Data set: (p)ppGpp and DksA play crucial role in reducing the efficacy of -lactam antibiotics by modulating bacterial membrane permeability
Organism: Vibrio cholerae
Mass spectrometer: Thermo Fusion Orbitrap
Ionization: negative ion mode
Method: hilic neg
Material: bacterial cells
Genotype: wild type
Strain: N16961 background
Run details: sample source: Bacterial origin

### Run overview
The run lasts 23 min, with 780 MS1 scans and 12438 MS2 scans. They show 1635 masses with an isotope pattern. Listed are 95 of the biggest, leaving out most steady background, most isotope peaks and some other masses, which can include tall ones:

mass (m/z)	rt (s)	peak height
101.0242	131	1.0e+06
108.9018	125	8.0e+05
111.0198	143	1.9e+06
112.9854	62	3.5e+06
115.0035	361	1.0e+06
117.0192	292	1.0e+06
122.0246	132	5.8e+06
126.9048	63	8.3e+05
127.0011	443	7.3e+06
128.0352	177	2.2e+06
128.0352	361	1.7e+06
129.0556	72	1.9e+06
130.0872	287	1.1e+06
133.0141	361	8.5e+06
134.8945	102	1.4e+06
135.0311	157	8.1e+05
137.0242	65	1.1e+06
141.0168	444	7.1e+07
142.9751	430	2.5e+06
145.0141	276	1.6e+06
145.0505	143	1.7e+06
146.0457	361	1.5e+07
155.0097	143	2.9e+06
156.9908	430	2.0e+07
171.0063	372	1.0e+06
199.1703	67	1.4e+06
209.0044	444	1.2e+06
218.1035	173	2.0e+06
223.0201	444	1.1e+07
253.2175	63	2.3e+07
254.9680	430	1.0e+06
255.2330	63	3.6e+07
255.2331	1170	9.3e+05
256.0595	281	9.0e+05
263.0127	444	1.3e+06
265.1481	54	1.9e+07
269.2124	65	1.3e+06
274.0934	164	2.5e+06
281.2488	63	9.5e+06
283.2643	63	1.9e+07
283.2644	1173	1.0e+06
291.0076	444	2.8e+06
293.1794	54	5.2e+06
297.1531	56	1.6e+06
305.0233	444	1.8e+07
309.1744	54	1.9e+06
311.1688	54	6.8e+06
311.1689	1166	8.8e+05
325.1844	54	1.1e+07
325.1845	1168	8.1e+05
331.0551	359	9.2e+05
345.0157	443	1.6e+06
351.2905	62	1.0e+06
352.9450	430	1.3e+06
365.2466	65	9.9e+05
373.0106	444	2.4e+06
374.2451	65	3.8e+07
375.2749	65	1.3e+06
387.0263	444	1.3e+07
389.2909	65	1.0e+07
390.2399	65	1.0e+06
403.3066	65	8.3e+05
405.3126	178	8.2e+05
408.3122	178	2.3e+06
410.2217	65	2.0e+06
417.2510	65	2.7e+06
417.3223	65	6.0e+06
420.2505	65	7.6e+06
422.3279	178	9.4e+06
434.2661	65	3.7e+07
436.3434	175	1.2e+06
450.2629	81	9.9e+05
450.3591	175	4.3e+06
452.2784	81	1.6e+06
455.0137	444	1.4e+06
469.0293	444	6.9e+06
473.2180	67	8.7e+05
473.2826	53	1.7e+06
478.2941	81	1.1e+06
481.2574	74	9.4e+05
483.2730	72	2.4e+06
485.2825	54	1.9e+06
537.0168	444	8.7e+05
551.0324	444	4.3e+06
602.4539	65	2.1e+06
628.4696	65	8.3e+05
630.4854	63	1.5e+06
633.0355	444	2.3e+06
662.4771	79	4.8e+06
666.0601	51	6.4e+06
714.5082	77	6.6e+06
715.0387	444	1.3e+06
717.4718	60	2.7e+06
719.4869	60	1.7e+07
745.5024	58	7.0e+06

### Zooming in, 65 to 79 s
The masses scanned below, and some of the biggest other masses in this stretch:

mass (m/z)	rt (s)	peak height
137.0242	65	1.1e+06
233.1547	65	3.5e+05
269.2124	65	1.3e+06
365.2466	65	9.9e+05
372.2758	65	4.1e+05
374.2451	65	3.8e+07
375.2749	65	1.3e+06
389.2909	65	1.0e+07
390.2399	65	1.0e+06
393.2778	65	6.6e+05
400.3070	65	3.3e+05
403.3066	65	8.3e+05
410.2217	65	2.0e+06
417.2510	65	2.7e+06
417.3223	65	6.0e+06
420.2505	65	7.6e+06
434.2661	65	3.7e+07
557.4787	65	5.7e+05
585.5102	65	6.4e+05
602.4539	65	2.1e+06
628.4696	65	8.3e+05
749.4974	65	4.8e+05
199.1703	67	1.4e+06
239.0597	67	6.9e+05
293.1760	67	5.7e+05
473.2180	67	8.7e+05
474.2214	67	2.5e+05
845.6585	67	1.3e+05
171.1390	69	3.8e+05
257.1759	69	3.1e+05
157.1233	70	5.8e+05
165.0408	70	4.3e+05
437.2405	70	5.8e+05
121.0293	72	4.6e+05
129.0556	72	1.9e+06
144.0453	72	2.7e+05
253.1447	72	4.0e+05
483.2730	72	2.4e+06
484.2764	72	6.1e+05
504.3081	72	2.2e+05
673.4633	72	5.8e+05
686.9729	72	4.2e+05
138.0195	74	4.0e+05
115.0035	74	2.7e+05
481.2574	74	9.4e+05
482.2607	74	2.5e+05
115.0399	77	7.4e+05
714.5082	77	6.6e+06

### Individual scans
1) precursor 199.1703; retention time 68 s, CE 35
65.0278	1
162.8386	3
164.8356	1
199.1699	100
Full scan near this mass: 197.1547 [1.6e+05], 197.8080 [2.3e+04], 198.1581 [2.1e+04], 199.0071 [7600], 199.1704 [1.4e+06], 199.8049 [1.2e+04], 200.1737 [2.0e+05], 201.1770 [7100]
Tentative composition C12H23O2-.

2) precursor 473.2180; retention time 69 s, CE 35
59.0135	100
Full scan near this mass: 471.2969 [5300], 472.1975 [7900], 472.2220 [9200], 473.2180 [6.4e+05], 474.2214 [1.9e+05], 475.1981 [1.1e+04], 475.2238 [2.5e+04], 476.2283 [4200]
Tentative composition C26H33O8-. A better scan would help confirm this.
Assigned peaks: 59.0135 C2H3O2-

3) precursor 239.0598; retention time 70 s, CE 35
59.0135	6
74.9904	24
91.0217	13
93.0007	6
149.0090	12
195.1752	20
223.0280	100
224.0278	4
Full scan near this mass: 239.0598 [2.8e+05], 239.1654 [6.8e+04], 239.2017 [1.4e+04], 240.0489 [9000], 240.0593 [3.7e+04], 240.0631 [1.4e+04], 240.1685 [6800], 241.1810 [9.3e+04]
Ranked ion formulas (unconfirmed): C8H15O6S-, score 0.85. If right, neutral C8H16O6S, [M-H]-. If C8H15O6S-: assigned product ions: 223.0280 C7H11O6S-, 149.0090 C4H5O6-, 93.0007 C2H5O2S-, 91.0217 C3H7OS-, 74.9904 C2H3OS-, 59.0135 C2H3O2-.

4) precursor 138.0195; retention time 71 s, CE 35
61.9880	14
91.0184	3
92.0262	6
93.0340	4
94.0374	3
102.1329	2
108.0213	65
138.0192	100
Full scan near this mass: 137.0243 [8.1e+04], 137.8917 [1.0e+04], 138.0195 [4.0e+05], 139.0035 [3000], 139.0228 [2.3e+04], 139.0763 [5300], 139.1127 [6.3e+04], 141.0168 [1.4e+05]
Composition C6H4NO3-; not identified further.

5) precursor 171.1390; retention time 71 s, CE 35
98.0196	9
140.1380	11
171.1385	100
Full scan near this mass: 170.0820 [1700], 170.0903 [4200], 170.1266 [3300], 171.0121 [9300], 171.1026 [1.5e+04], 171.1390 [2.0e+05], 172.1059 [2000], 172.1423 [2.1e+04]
Composition C10H19O2-; not identified further. A better scan would help confirm this.

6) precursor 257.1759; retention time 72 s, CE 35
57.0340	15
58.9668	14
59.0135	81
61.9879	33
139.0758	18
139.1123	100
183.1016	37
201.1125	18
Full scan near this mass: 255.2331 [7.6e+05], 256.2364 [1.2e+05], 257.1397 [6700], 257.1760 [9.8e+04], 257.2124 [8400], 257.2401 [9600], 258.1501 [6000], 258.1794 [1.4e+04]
Composition C14H25O4-; not identified further. Class: Fatty Acyls.
Assigned peaks: 57.0340 C3H5O-; 59.0135 C2H3O2-; 139.0758 C8H11O2-; 139.1123 C9H15O-; 183.1016 C10H15O3- loss of C4H10O; 201.1125 C10H17O4- loss of C4H8

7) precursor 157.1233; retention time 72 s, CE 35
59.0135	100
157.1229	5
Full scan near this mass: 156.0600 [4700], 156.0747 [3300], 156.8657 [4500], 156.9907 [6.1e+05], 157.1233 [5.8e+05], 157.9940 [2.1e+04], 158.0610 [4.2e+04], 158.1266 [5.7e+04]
C9H17O2-; most likely C9H18O2 as [M-H]-. No structure assigned. A better scan would help confirm this. The spectrum may be mixed.
Assigned peaks: 59.0135 C2H3O2- loss of C7H14; 157.1229 precursor
Candidates for C9H18O2 [M-H]-, with the chance of each: Heptyl acetate, CCCCCCCOC(C)=O, p=0.20; none of these, p=0.80

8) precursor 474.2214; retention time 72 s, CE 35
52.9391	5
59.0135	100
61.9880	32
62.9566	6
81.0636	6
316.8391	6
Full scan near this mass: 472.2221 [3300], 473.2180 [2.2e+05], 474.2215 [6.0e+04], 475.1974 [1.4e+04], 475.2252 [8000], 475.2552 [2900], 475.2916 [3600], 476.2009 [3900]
Tentative composition C26H33O8-. The selected precursor is its M+1 isotope peak.

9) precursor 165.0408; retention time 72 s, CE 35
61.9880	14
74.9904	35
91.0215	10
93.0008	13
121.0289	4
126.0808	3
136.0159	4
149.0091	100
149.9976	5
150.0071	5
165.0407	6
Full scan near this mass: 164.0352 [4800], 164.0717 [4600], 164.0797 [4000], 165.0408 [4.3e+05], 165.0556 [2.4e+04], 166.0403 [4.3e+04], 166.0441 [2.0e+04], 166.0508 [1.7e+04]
Tentative composition C5H9O6-. A better scan would help confirm this.
Assigned peaks: 149.0091 C4H5O6- loss of CH4; 165.0407 precursor

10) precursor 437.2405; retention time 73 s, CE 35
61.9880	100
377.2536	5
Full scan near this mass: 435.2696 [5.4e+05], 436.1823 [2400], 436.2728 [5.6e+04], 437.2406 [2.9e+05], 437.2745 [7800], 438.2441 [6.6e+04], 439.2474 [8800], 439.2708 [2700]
Ranked ion formulas (unconfirmed): C21H33N4O6-, score 0.35.

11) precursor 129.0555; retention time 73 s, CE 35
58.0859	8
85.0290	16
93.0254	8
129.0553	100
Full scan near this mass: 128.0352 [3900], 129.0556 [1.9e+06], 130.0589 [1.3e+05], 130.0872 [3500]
Composition C6H9O3-; not identified further. A better scan would help confirm this.
Assigned peaks: 85.0290 C4H5O2- loss of C2H4O; 129.0553 precursor

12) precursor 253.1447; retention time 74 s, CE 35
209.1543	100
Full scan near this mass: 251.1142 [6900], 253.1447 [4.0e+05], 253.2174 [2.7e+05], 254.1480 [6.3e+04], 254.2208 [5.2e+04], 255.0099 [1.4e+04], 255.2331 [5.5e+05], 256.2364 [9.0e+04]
[M-H]- of C14H22O4; best candidate, uncertain: C=C1C(=O)OC(CCCCCCCC)C1C(=O)O.
Assigned peaks: 209.1543 C13H21O2- loss of CO2
Candidates for C14H22O4 [M-H]-, with the chance of each: C=C1C(=O)OC(CCCCCCCC)C1C(=O)O, p=0.56; 4-methyl-2-octyl-5-oxo-2H-furan-3-carboxylic acid, CCCCCCCCC1OC(=O)C(C)=C1C(=O)O, p=0.07; none of these, p=0.37

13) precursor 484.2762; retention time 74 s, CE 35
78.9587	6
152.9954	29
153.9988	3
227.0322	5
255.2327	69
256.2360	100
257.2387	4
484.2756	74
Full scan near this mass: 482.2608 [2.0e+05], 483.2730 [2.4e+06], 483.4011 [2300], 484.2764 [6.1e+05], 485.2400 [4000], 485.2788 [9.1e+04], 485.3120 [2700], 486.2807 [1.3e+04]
Composition C22H44O9P-; not identified further. The selected precursor is its M+1 isotope peak.

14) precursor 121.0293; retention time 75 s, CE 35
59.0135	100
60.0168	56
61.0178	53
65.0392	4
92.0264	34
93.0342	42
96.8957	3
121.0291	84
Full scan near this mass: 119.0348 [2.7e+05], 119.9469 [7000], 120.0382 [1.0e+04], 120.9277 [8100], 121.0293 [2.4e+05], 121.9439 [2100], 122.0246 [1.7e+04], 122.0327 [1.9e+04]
C7H5O2-; most likely C7H6O2 as [M-H]-. No structure assigned.

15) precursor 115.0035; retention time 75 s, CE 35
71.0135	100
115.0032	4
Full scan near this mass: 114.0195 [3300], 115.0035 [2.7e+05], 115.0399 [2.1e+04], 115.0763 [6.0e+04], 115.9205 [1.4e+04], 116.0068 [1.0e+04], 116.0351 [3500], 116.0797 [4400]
Tentative composition C4H3O4-. A better scan would help confirm this.
Assigned peaks: 71.0135 C3H3O2- loss of CO2; 115.0032 precursor
Candidates for C4H4O4 [M-H]-, with the chance of each: Fumaric acid, O=C(O)C=CC(=O)O, p=0.11; none of these, p=0.89

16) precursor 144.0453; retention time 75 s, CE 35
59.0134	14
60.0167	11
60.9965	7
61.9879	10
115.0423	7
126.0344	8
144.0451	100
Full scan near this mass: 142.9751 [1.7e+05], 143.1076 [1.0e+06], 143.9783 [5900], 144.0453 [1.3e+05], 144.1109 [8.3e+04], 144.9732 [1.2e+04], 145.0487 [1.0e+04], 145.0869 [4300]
Tentative composition C9H6NO-. A better scan would help confirm this.

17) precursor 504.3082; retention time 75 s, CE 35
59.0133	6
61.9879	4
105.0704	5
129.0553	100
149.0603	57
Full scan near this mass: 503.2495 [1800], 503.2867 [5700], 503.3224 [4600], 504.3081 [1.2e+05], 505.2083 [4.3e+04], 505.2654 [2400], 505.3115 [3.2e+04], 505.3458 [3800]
Unassigned.

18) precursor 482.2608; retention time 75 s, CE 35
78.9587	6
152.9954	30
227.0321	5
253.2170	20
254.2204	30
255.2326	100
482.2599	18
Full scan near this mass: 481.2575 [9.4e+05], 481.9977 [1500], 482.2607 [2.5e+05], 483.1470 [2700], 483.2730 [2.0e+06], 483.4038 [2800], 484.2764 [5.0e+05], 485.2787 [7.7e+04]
Probably LPG 16:1, C22H43O9P, as [M-H]-. The selected precursor is its M+1 isotope peak.

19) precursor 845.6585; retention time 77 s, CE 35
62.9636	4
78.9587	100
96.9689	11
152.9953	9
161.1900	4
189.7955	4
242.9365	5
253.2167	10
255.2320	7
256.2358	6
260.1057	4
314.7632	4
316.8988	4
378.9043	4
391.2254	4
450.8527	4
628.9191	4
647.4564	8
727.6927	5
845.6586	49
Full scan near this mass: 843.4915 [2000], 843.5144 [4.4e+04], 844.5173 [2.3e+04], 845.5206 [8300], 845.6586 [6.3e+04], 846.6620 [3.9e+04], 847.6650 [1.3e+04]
Tentative composition C55H90O4P-.
Assigned peaks: 78.9587 O3P-; 96.9689 H2O4P-; 845.6586 precursor
Candidates for C55H91O4P [M-H]-, with the chance of each: undecaprenyl phosphate, CC(C)=CCCC(C)=CCCC(C)=CCCC(C)=CCCC(C)=CCCC(C)=CCCC(C)=CCCC(C)=CCCC(C)=CCCC(C)=CCCC(C)=CCOP(=O)(O)O, p=0.46; none of these, p=0.54

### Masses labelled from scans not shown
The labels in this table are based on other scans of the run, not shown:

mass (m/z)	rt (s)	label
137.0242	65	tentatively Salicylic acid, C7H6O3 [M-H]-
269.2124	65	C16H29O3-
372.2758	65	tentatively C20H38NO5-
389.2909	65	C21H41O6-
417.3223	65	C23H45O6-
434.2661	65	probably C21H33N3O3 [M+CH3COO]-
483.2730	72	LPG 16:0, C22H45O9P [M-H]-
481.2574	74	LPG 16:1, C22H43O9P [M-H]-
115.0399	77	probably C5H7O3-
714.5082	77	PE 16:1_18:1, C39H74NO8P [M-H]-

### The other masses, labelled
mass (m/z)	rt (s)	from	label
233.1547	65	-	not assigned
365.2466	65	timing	probably [M+Cl]- of the molecule that gives 389.2909 (C19H38O4)
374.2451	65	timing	probably [M-H]- of the molecule that gives 434.2661 (C21H33N3O3)
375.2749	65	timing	probably [M+HCOO]- of the molecule that gives 389.2909 (C19H38O4)
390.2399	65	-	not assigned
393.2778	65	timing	probably [M+Cl]- of the molecule that gives 417.3223 (C21H42O4)
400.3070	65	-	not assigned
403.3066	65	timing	probably [M+HCOO]- of the molecule that gives 417.3223 (C21H42O4)
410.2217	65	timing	probably [M+Cl]- of the molecule that gives 434.2661 (C21H33N3O3)
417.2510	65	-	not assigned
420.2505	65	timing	probably [M+HCOO]- of the molecule that gives 434.2661 (C21H33N3O3)
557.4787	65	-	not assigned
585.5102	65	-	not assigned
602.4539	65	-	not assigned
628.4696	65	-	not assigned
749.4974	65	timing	probably [2M-H]- of the molecule that gives 434.2661 (C21H33N3O3)
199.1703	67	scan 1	tentatively C12H23O2-
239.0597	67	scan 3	not assigned
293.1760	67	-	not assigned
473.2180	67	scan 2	tentatively C26H33O8-
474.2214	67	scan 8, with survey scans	probably an isotope peak of 473.2180
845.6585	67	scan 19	tentatively C55H90O4P-
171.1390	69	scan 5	probably C10H19O2-
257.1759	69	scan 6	C14H25O4-
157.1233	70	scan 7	probably C9H18O2 [M-H]- (the spectrum may be mixed)
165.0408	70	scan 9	tentatively C5H9O6-
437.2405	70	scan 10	not assigned
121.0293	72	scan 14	probably C7H6O2 [M-H]-
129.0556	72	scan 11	probably C6H9O3-
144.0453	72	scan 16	tentatively C9H6NO-
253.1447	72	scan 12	tentatively C=C1C(=O)OC(CCCCCCCC)C1C(=O)O, C14H22O4 [M-H]-
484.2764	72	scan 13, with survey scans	probably an isotope peak of 483.2730
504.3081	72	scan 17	not assigned
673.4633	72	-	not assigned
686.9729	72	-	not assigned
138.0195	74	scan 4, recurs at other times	probably C6H4NO3- (perhaps background, or a peak's tail)
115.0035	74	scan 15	tentatively C4H3O4-
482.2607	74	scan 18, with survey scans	probably an isotope peak of 481.2574

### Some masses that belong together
- At 65 s, 5 masses probably come from one molecule, C21H33N3O3: 434.2661 [M+CH3COO]-, 374.2451 [M-H]-, 420.2505 [M+HCOO]-, 410.2217 [M+Cl]- and 749.4974 [2M-H]-.
- At 65 s, 3 masses probably come from one molecule, C19H38O4: 389.2909 [M+CH3COO]-, 375.2749 [M+HCOO]- and 365.2466 [M+Cl]-.
- At 65 s, 3 masses probably come from one molecule, C21H42O4: 417.3223 [M+CH3COO]-, 403.3066 [M+HCOO]- and 393.2778 [M+Cl]-.